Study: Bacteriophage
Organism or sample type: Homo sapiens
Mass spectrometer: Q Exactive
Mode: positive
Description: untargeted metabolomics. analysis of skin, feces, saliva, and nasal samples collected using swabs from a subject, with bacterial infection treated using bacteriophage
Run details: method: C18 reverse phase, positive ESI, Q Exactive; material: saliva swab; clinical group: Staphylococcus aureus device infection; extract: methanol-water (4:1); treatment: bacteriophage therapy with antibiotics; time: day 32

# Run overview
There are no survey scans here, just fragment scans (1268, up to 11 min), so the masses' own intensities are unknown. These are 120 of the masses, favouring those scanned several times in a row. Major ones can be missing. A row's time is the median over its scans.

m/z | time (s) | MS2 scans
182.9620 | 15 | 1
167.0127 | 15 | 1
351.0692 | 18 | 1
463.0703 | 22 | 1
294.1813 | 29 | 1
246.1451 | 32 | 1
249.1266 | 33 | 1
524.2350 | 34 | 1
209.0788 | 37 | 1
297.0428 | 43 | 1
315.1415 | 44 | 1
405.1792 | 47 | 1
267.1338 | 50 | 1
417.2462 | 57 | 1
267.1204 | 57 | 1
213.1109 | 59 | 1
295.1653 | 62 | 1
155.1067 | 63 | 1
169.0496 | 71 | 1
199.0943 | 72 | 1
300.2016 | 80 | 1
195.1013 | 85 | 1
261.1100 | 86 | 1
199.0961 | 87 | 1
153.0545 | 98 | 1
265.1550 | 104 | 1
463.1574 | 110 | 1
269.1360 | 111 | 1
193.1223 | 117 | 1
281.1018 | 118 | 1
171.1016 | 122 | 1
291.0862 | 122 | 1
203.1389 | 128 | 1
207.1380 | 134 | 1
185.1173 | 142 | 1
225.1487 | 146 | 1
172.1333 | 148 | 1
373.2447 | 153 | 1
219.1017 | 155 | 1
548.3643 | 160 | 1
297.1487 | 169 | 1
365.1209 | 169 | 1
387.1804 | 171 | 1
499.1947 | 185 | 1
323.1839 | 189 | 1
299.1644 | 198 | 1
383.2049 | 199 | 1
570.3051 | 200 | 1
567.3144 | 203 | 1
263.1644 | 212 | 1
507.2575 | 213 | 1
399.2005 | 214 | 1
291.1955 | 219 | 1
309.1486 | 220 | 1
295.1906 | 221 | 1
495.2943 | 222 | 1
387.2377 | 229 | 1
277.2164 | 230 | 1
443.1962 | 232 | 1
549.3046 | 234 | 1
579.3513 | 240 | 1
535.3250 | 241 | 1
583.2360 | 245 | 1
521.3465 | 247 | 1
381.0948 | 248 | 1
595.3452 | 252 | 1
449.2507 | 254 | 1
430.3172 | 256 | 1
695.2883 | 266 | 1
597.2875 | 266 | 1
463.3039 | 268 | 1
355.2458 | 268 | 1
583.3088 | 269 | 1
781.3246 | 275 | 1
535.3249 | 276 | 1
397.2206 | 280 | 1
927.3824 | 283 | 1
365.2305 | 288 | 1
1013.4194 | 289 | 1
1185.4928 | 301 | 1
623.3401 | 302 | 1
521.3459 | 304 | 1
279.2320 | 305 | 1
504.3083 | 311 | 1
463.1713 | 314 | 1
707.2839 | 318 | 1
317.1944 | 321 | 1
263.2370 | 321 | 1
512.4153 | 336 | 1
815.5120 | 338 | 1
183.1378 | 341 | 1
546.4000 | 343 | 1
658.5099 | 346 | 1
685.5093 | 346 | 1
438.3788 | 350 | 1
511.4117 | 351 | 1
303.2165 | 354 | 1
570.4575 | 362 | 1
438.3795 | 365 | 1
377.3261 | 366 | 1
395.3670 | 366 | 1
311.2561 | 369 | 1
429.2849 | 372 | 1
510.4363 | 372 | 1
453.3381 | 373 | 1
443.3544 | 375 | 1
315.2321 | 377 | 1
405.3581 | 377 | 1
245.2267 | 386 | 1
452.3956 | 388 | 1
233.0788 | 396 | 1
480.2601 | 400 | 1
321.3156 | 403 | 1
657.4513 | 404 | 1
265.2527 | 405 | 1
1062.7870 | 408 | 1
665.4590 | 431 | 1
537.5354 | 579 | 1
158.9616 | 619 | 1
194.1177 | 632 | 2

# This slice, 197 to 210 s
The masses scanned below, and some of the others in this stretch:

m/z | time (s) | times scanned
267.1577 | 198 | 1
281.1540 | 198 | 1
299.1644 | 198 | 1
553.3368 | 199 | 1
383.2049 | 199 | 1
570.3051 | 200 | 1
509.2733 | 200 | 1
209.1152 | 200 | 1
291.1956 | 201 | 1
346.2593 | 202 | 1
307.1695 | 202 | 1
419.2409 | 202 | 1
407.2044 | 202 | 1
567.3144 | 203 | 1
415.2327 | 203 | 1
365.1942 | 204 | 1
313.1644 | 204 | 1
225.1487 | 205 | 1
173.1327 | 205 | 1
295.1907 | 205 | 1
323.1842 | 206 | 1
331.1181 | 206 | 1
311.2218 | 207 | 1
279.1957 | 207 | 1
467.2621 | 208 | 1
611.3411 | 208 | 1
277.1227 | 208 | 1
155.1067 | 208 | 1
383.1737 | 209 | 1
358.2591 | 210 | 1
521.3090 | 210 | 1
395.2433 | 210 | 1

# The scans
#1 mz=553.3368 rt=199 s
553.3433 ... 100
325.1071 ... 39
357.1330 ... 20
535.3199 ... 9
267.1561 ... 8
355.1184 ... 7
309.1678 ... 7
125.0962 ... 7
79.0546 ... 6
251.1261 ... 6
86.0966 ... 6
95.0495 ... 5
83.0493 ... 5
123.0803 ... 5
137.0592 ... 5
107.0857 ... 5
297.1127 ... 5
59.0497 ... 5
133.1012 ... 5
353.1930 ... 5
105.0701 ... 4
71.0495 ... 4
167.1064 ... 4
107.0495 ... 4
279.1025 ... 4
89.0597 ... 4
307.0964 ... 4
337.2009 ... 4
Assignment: Low-mass fragments fit 133.1012 C10H13+, 125.0962 C8H13O+, 123.0803 C8H11O+, 107.0857 C8H11+, 107.0495 C7H7O+, 105.0701 C8H9+, 95.0495 C6H7O+, 89.0597 C4H9O2+, 86.0966 C5H12N+, 83.0493 C5H7O+, 79.0546 C6H7+, 71.0495 C4H7O+, 59.0497 C3H7O+.

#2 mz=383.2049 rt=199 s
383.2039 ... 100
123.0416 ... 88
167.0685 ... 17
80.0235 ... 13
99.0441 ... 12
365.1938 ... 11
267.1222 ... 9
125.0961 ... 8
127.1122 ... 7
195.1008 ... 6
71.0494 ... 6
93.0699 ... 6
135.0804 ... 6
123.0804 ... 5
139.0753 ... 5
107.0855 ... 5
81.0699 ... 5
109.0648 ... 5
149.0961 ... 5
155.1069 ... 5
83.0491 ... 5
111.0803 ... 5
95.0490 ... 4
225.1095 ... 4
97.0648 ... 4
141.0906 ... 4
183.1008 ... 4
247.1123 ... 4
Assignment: Tentative composition C18H32NaO7+. A better scan would help confirm this.
Ranked candidates for C18H32O7 [M+Na]+: Tributyl citrate, CCCCOC(=O)CC(O)(CC(=O)OCCCC)C(=O)OCCCC (18%); not listed (82%)
Peaks: 71.0494 = C4H7O+; 81.0699 = C6H9+; 83.0491 = C5H7O+; 93.0699 = C7H9+; 95.0490 = C6H7O+; 97.0648 = C6H9O+; 99.0441 = C5H7O2+; 107.0855 = C8H11+; 109.0648 = C7H9O+; 111.0803 = C7H11O+; 123.0416 = C5H8NaO2+; 123.0804 = C8H11O+; 125.0961 = C8H13O+; 127.1122 = C8H15O+; 135.0804 = C9H11O+; 139.0753 = C8H11O2+; 141.0906 = C8H13O2+; 149.0961 = C10H13O+; 155.1069 = C9H15O2+; 167.0685 = C7H12NaO3+; 183.1008 = C10H15O3+; 195.1008 = C11H15O3+; 225.1095 = C10H18NaO4+; 365.1938 = C18H30NaO6+; 383.2039 = C18H32NaO7+ (precursor)

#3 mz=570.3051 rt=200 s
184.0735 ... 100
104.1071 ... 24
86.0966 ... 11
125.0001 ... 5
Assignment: Low-mass fragments fit 104.1071 C5H14NO+, 86.0966 C5H12N+. Tentative formulas, best first: C32H44NO8+ 0.09.

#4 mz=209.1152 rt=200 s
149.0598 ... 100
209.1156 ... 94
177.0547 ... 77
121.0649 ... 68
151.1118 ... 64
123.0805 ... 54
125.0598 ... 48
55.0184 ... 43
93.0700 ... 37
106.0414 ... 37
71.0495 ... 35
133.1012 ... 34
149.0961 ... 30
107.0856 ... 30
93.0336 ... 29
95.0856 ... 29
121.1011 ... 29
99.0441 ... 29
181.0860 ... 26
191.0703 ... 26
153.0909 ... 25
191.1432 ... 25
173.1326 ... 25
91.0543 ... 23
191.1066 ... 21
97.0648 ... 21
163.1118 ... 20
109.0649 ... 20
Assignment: Tentative composition C10H18NaO3+. The call may need more than this one scan.
Peaks: 55.0184 = C3H3O+; 71.0495 = C4H7O+; 91.0543 = C7H7+; 93.0336 = C6H5O+; 93.0700 = C7H9+; 95.0856 = C7H11+; 97.0648 = C6H9O+; 99.0441 = C5H7O2+; 107.0856 = C8H11+; 109.0649 = C7H9O+; 121.0649 = C8H9O+; 121.1011 = C9H13+; 123.0805 = C8H11O+; 125.0598 = C7H9O2+; 133.1012 = C10H13+; 149.0961 = C10H13O+; 151.1118 = C10H15O+; 153.0909 = C9H13O2+; 209.1156 = C10H18NaO3+ (precursor)

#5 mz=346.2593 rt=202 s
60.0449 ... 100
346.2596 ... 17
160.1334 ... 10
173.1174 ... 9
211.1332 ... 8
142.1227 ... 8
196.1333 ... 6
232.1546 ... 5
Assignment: Tentative composition C18H36NO5+. A better scan would help confirm this.
Peaks: 160.1334 = C8H18NO2+; 173.1174 = C9H17O3+; 232.1546 = C11H22NO4+; 346.2596 = C18H36NO5+ (precursor)

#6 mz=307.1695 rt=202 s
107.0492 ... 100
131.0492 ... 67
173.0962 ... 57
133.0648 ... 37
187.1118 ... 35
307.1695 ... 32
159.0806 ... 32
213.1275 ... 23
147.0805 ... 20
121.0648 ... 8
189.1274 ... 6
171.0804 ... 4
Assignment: Composition C21H23O2+; not identified further.
Peaks: 107.0492 = C7H7O+; 121.0648 = C8H9O+; 131.0492 = C9H7O+; 133.0648 = C9H9O+; 147.0805 = C10H11O+; 159.0806 = C11H11O+; 171.0804 = C12H11O+; 173.0962 = C12H13O+; 187.1118 = C13H15O+; 189.1274 = C13H17O+; 213.1275 = C15H17O+; 307.1695 = C21H23O2+ (precursor)

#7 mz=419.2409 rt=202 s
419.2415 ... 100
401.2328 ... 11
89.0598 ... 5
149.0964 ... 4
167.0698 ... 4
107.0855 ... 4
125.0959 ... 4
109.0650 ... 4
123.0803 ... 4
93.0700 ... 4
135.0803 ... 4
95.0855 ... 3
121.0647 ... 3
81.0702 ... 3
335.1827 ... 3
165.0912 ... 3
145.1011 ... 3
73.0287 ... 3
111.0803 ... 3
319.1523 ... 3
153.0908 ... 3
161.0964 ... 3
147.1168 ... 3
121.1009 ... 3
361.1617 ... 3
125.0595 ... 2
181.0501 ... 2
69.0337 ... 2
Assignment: Tentative composition C22H36NaO6+.
Peaks: 69.0337 = C4H5O+; 73.0287 = C3H5O2+; 81.0702 = C6H9+; 93.0700 = C7H9+; 95.0855 = C7H11+; 107.0855 = C8H11+; 109.0650 = C7H9O+; 111.0803 = C7H11O+; 121.0647 = C8H9O+; 121.1009 = C9H13+; 123.0803 = C8H11O+; 125.0595 = C7H9O2+; 125.0959 = C8H13O+; 135.0803 = C9H11O+; 145.1011 = C11H13+; 147.1168 = C11H15+; 149.0964 = C10H13O+; 153.0908 = C9H13O2+; 161.0964 = C11H13O+; 165.0912 = C10H13O2+; 167.0698 = C9H11O3+; 181.0501 = C9H9O4+; 319.1523 = C16H24NaO5+; 335.1827 = C17H28NaO5+; 361.1617 = C18H26NaO6+; 419.2415 = C22H36NaO6+ (precursor)

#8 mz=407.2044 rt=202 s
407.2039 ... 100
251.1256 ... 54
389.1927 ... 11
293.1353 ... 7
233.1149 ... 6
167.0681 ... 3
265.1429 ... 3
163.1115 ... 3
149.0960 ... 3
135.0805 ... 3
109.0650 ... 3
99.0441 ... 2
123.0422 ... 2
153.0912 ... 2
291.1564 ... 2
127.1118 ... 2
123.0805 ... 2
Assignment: Tentative composition C20H32NaO7+. A better scan would help confirm this.
Peaks: 99.0441 = C5H7O2+; 109.0650 = C7H9O+; 123.0422 = C5H8NaO2+; 123.0805 = C8H11O+; 127.1118 = C8H15O+; 135.0805 = C9H11O+; 149.0960 = C10H13O+; 153.0912 = C9H13O2+; 163.1115 = C11H15O+; 167.0681 = C7H12NaO3+; 233.1149 = C12H18NaO3+; 251.1256 = C12H20NaO4+; 265.1429 = C15H21O4+; 291.1564 = C15H24NaO4+; 293.1353 = C14H22NaO5+; 389.1927 = C20H30NaO6+; 407.2039 = C20H32NaO7+ (precursor)

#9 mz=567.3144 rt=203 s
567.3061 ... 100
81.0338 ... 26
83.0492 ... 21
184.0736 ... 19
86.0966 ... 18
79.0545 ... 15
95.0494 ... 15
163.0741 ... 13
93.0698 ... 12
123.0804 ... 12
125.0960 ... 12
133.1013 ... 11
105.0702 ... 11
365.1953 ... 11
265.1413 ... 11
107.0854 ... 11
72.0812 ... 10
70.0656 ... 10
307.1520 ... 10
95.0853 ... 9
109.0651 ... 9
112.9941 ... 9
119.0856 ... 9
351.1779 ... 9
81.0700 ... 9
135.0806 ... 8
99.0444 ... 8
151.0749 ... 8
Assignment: Low-mass fragments fit 135.0806 C9H11O+, 133.1013 C10H13+, 125.0960 C8H13O+, 123.0804 C8H11O+, 119.0856 C9H11+, 109.0651 C7H9O+, 107.0854 C8H11+, 105.0702 C8H9+, 99.0444 C5H7O2+, 95.0853 C7H11+, 95.0494 C6H7O+, 93.0698 C7H9+, 86.0966 C5H12N+, 83.0492 C5H7O+, 81.0700 C6H9+, 81.0338 C5H5O+, 79.0545 C6H7+, 72.0812 C4H10N+, 70.0656 C4H8N+.

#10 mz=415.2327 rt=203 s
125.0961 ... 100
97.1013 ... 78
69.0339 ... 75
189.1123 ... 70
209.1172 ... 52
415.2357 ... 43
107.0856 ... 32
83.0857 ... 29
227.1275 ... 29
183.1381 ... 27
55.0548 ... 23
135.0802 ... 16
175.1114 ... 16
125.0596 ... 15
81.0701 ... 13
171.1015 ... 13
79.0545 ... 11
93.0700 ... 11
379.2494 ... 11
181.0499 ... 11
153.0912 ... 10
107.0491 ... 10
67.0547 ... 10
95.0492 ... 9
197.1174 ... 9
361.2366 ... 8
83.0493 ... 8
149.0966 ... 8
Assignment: Ion C21H35O8+, likely [M+H]+ of C21H34O8; structure open.
Peaks: 55.0548 = C4H7+; 67.0547 = C5H7+; 69.0339 = C4H5O+; 79.0545 = C6H7+; 81.0701 = C6H9+; 83.0493 = C5H7O+; 83.0857 = C6H11+; 93.0700 = C7H9+; 95.0492 = C6H7O+; 97.1013 = C7H13+; 107.0491 = C7H7O+; 107.0856 = C8H11+; 125.0596 = C7H9O2+; 125.0961 = C8H13O+; 135.0802 = C9H11O+; 149.0966 = C10H13O+; 153.0912 = C9H13O2+; 171.1015 = C9H15O3+; 175.1114 = C12H15O+; 181.0499 = C9H9O4+; 183.1381 = C11H19O2+; 189.1123 = C9H17O4+; 197.1174 = C11H17O3+; 209.1172 = C12H17O3+; 227.1275 = C12H19O4+; 415.2357 = C21H35O8+ (precursor)

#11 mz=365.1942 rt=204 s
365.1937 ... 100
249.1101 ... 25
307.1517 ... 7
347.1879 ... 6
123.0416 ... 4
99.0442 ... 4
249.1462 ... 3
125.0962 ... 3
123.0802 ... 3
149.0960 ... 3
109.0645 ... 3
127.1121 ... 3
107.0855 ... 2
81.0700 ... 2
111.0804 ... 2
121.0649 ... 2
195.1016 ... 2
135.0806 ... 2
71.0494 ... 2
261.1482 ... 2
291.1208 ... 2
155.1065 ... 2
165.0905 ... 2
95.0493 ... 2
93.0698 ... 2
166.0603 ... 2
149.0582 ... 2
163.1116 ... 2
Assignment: Tentative composition C18H30NaO6+. A better scan would help confirm this.
Peaks: 71.0494 = C4H7O+; 81.0700 = C6H9+; 93.0698 = C7H9+; 95.0493 = C6H7O+; 99.0442 = C5H7O2+; 107.0855 = C8H11+; 109.0645 = C7H9O+; 111.0804 = C7H11O+; 121.0649 = C8H9O+; 123.0416 = C5H8NaO2+; 123.0802 = C8H11O+; 125.0962 = C8H13O+; 127.1121 = C8H15O+; 135.0806 = C9H11O+; 149.0582 = C7H10NaO2+; 149.0960 = C10H13O+; 155.1065 = C9H15O2+; 163.1116 = C11H15O+; 165.0905 = C10H13O2+; 195.1016 = C11H15O3+; 249.1101 = C12H18NaO4+; 249.1462 = C13H22NaO3+; 261.1482 = C16H21O3+; 291.1208 = C14H20NaO5+; 307.1517 = C15H24NaO5+; 365.1937 = C18H30NaO6+ (precursor)

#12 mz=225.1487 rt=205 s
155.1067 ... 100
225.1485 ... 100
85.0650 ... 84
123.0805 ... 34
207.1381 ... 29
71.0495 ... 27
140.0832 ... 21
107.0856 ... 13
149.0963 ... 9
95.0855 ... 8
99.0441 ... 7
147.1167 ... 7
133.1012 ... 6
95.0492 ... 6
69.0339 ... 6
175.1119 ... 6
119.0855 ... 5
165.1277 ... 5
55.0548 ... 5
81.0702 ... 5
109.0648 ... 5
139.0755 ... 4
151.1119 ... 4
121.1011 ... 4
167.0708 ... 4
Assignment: Composition C13H21O3+; not identified further.
Peaks: 55.0548 = C4H7+; 69.0339 = C4H5O+; 71.0495 = C4H7O+; 81.0702 = C6H9+; 85.0650 = C5H9O+; 95.0492 = C6H7O+; 95.0855 = C7H11+; 99.0441 = C5H7O2+; 107.0856 = C8H11+; 109.0648 = C7H9O+; 119.0855 = C9H11+; 121.1011 = C9H13+; 123.0805 = C8H11O+; 133.1012 = C10H13+; 139.0755 = C8H11O2+; 147.1167 = C11H15+; 149.0963 = C10H13O+; 151.1119 = C10H15O+; 155.1067 = C9H15O2+; 165.1277 = C11H17O+; 167.0708 = C9H11O3+; 175.1119 = C12H15O+; 207.1381 = C13H19O2+; 225.1485 = C13H21O3+ (precursor)

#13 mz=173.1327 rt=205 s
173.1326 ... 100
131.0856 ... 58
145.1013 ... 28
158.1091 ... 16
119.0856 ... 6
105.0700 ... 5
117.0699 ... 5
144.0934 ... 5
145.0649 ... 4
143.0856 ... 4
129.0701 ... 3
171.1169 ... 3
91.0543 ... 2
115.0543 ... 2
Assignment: Composition C13H17+; not identified further.
Peaks: 91.0543 = C7H7+; 105.0700 = C8H9+; 115.0543 = C9H7+; 117.0699 = C9H9+; 119.0856 = C9H11+; 129.0701 = C10H9+; 131.0856 = C10H11+; 143.0856 = C11H11+; 145.1013 = C11H13+; 158.1091 = C12H14+•; 173.1326 = C13H17+ (precursor)

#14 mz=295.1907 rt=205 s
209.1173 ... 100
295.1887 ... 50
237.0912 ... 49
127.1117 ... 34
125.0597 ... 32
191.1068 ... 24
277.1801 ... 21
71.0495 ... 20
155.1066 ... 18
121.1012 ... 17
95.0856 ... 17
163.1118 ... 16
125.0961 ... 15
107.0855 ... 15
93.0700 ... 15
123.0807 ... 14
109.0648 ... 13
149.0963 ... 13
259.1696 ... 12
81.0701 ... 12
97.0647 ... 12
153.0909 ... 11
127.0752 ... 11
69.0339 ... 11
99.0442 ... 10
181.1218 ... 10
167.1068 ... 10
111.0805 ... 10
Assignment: Neutral losses: H2O to 277.1801, 2 H2O to 259.1696. Low-mass fragments fit 163.1118 C11H15O+, 155.1066 C9H15O2+, 149.0963 C10H13O+, 127.1117 C8H15O+, 127.0752 C7H11O2+, 125.0961 C8H13O+, 125.0597 C7H9O2+, 123.0807 C8H11O+, 121.1012 C9H13+, 111.0805 C7H11O+, 109.0648 C7H9O+, 107.0855 C8H11+, 99.0442 C5H7O2+, 97.0647 C6H9O+, 95.0856 C7H11+, 93.0700 C7H9+, 81.0701 C6H9+, 71.0495 C4H7O+, 69.0339 C4H5O+.

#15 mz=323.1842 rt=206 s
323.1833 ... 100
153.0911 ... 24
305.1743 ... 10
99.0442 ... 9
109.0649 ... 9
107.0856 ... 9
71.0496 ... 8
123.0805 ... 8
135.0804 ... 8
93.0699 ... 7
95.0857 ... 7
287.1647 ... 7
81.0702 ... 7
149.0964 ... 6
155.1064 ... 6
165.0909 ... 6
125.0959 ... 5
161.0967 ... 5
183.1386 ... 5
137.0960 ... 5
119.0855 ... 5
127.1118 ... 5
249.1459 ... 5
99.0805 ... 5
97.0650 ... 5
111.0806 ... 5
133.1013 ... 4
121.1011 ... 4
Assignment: Neutral losses: H2O to 305.1743. Low-mass fragments fit 155.1064 C9H15O2+, 149.0964 C10H13O+, 137.0960 C9H13O+, 135.0804 C9H11O+, 133.1013 C10H13+, 127.1118 C8H15O+, 125.0959 C8H13O+, 123.0805 C8H11O+, 121.1011 C9H13+, 119.0855 C9H11+, 111.0806 C7H11O+, 109.0649 C7H9O+, 107.0856 C8H11+, 99.0805 C6H11O+, 99.0442 C5H7O2+, 97.0650 C6H9O+, 95.0857 C7H11+, 93.0699 C7H9+, 81.0702 C6H9+, 71.0496 C4H7O+. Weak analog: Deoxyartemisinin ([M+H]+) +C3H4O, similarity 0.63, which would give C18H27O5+.

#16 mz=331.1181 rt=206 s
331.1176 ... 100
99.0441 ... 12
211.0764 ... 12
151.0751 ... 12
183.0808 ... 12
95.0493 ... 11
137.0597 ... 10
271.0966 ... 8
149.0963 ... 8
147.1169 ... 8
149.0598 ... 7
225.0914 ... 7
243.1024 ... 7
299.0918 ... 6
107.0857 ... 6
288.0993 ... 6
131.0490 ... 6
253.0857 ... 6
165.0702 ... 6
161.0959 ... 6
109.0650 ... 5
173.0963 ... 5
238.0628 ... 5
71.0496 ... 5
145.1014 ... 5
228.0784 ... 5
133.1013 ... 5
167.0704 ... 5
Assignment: Tentative composition C18H19O6+.
Ranked candidates for C18H18O6 [M+H]+: COc1c2c(c(C=O)c3c(COC(C)=O)coc13)C(C)C(O)C=C2 (7%); Simplicildone A, COCc1c(O)cc(C)c2c1Oc1c(C)cc(O)c(C)c1OC2=O (3%); not listed (90%)
Peaks: 71.0496 = C4H7O+; 95.0493 = C6H7O+; 99.0441 = C5H7O2+; 107.0857 = C8H11+; 109.0650 = C7H9O+; 131.0490 = C9H7O+; 133.1013 = C10H13+; 137.0597 = C8H9O2+; 145.1014 = C11H13+; 147.1169 = C11H15+; 149.0598 = C9H9O2+; 149.0963 = C10H13O+; 151.0751 = C9H11O2+; 161.0959 = C11H13O+; 165.0702 = C13H9+; 167.0704 = C9H11O3+; 173.0963 = C12H13O+; 183.0808 = C13H11O+; 211.0764 = C14H11O2+; 225.0914 = C15H13O2+; 228.0784 = C14H12O3+•; 238.0628 = C15H10O3+•; 243.1024 = C15H15O3+; 253.0857 = C16H13O3+; 271.0966 = C16H15O4+; 288.0993 = C16H16O5+•; 299.0918 = C17H15O5+; 331.1176 = C18H19O6+ (precursor)

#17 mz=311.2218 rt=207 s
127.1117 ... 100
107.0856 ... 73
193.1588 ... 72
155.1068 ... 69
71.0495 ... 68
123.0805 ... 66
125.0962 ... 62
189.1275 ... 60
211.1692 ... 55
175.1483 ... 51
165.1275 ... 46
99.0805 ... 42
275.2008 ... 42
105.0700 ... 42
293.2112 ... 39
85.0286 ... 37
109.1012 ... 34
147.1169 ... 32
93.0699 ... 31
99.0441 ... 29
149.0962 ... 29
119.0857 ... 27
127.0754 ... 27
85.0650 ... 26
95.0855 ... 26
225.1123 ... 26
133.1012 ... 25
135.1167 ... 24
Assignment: Composition C18H31O4+; not identified further.
Peaks: 71.0495 = C4H7O+; 85.0286 = C4H5O2+; 85.0650 = C5H9O+; 93.0699 = C7H9+; 95.0855 = C7H11+; 99.0441 = C5H7O2+; 99.0805 = C6H11O+; 105.0700 = C8H9+; 107.0856 = C8H11+; 109.1012 = C8H13+; 119.0857 = C9H11+; 123.0805 = C8H11O+; 125.0962 = C8H13O+; 127.0754 = C7H11O2+; 127.1117 = C8H15O+; 133.1012 = C10H13+; 135.1167 = C10H15+; 147.1169 = C11H15+; 149.0962 = C10H13O+; 155.1068 = C9H15O2+; 165.1275 = C11H17O+; 175.1483 = C13H19+; 193.1588 = C13H21O+; 211.1692 = C13H23O2+; 225.1123 = C12H17O4+; 275.2008 = C18H27O2+; 293.2112 = C18H29O3+

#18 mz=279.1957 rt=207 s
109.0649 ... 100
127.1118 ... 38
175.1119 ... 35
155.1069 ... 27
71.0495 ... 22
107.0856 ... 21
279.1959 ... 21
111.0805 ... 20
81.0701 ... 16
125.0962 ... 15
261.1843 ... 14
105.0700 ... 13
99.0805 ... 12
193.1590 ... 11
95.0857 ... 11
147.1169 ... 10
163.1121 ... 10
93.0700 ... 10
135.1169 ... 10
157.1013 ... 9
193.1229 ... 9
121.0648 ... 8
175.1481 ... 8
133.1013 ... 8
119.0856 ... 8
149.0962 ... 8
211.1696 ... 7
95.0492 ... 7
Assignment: Composition C17H27O3+; not identified further.
Peaks: 71.0495 = C4H7O+; 81.0701 = C6H9+; 93.0700 = C7H9+; 95.0492 = C6H7O+; 95.0857 = C7H11+; 99.0805 = C6H11O+; 105.0700 = C8H9+; 107.0856 = C8H11+; 109.0649 = C7H9O+; 111.0805 = C7H11O+; 119.0856 = C9H11+; 121.0648 = C8H9O+; 125.0962 = C8H13O+; 127.1118 = C8H15O+; 133.1013 = C10H13+; 135.1169 = C10H15+; 147.1169 = C11H15+; 149.0962 = C10H13O+; 155.1069 = C9H15O2+; 163.1121 = C11H15O+; 175.1119 = C12H15O+; 175.1481 = C13H19+; 193.1229 = C12H17O2+; 193.1590 = C13H21O+; 211.1696 = C13H23O2+; 261.1843 = C17H25O2+; 279.1959 = C17H27O3+ (precursor)

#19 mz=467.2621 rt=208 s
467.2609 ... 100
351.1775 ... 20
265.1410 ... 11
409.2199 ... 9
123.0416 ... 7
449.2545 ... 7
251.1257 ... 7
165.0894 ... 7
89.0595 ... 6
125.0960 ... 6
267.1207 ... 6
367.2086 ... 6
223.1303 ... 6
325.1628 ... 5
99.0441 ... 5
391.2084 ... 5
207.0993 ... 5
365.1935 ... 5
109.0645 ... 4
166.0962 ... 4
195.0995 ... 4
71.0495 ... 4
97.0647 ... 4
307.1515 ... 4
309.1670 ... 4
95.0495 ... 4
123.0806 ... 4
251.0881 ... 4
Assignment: Ion C23H40NaO8+, likely [M+Na]+ of C23H40O8; structure open.
Peaks: 71.0495 = C4H7O+; 89.0595 = C4H9O2+; 95.0495 = C6H7O+; 97.0647 = C6H9O+; 99.0441 = C5H7O2+; 109.0645 = C7H9O+; 123.0416 = C5H8NaO2+; 123.0806 = C8H11O+; 125.0960 = C8H13O+; 165.0894 = C8H14NaO2+; 195.0995 = C9H16NaO3+; 207.0993 = C10H16NaO3+; 223.1303 = C11H20NaO3+; 251.1257 = C12H20NaO4+; 265.1410 = C13H22NaO4+; 267.1207 = C12H20NaO5+; 307.1515 = C15H24NaO5+; 309.1670 = C15H26NaO5+; 325.1628 = C15H26NaO6+; 351.1775 = C17H28NaO6+; 365.1935 = C18H30NaO6+; 367.2086 = C18H32NaO6+; 391.2084 = C20H32NaO6+; 409.2199 = C20H34NaO7+; 467.2609 = C23H40NaO8+ (precursor)

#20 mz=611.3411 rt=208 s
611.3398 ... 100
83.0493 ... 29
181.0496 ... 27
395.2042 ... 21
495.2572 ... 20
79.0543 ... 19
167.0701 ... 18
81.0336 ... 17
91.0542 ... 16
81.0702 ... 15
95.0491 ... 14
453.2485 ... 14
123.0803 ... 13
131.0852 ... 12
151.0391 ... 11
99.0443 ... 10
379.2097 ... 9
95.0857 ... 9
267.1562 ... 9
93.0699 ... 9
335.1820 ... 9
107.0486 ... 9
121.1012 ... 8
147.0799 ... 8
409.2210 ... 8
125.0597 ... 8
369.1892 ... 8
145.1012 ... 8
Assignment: Low-mass fragments fit 145.1012 C11H13+, 131.0852 C10H11+, 125.0597 C7H9O2+, 123.0803 C8H11O+, 121.1012 C9H13+, 99.0443 C5H7O2+, 95.0857 C7H11+, 95.0491 C6H7O+, 93.0699 C7H9+, 91.0542 C7H7+, 83.0493 C5H7O+, 81.0702 C6H9+, 81.0336 C5H5O+, 79.0543 C6H7+.

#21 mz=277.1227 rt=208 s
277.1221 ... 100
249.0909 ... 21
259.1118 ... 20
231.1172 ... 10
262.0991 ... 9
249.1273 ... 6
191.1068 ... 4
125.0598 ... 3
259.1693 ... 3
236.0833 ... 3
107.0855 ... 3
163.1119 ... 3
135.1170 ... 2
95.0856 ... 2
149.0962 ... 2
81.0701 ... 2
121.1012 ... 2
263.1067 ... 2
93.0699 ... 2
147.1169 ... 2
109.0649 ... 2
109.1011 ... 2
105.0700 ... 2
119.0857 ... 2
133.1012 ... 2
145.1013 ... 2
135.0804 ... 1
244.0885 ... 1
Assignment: Composition C19H17O2+; not identified further.
Peaks: 81.0701 = C6H9+; 93.0699 = C7H9+; 95.0856 = C7H11+; 105.0700 = C8H9+; 107.0855 = C8H11+; 109.0649 = C7H9O+; 119.0857 = C9H11+; 125.0598 = C7H9O2+; 135.0804 = C9H11O+; 145.1013 = C11H13+; 231.1172 = C18H15+; 236.0833 = C16H12O2+•; 249.0909 = C17H13O2+; 249.1273 = C18H17O+; 259.1118 = C19H15O+; 262.0991 = C18H14O2+•; 263.1067 = C18H15O2+; 277.1221 = C19H17O2+ (precursor)

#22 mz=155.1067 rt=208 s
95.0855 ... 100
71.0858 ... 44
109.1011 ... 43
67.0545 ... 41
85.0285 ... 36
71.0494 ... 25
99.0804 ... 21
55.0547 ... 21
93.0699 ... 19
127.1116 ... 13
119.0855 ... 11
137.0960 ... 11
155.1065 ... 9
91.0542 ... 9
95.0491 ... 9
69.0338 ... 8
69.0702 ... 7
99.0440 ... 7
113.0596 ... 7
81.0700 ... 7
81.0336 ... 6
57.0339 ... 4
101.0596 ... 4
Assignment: Composition C9H15O2+; not identified further.
Peaks: 55.0547 = C4H7+; 57.0339 = C3H5O+; 67.0545 = C5H7+; 69.0338 = C4H5O+; 69.0702 = C5H9+; 71.0494 = C4H7O+; 71.0858 = C5H11+; 81.0336 = C5H5O+; 81.0700 = C6H9+; 85.0285 = C4H5O2+; 91.0542 = C7H7+; 93.0699 = C7H9+; 95.0491 = C6H7O+; 95.0855 = C7H11+; 99.0440 = C5H7O2+; 99.0804 = C6H11O+; 101.0596 = C5H9O2+; 109.1011 = C8H13+; 113.0596 = C6H9O2+; 119.0855 = C9H11+; 127.1116 = C8H15O+; 137.0960 = C9H13O+; 155.1065 = C9H15O2+ (precursor)

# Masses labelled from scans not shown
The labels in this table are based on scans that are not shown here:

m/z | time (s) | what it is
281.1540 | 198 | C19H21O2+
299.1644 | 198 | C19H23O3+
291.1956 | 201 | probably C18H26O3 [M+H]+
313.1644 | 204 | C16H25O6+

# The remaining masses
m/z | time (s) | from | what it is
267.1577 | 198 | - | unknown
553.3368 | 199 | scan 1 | unknown
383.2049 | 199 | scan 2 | tentatively C18H32NaO7+
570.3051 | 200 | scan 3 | unknown
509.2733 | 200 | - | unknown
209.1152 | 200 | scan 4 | tentatively C10H18NaO3+
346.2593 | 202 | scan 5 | tentatively C18H36NO5+
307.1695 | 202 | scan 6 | C21H23O2+
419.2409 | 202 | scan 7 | tentatively C22H36NaO6+
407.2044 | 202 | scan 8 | tentatively C20H32NaO7+
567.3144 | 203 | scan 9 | unknown
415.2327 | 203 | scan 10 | probably C21H34O8 [M+H]+
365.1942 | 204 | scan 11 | tentatively C18H30NaO6+
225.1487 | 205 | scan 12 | C13H21O3+
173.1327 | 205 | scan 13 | C13H17+
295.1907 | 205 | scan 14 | unknown
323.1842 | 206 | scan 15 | unknown
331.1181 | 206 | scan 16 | tentatively C18H19O6+
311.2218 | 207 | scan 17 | C18H31O4+
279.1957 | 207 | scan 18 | C17H27O3+
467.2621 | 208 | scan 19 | probably C23H40O8 [M+Na]+
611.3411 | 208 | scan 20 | unknown
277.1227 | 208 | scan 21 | C19H17O2+
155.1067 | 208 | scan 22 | C9H15O2+
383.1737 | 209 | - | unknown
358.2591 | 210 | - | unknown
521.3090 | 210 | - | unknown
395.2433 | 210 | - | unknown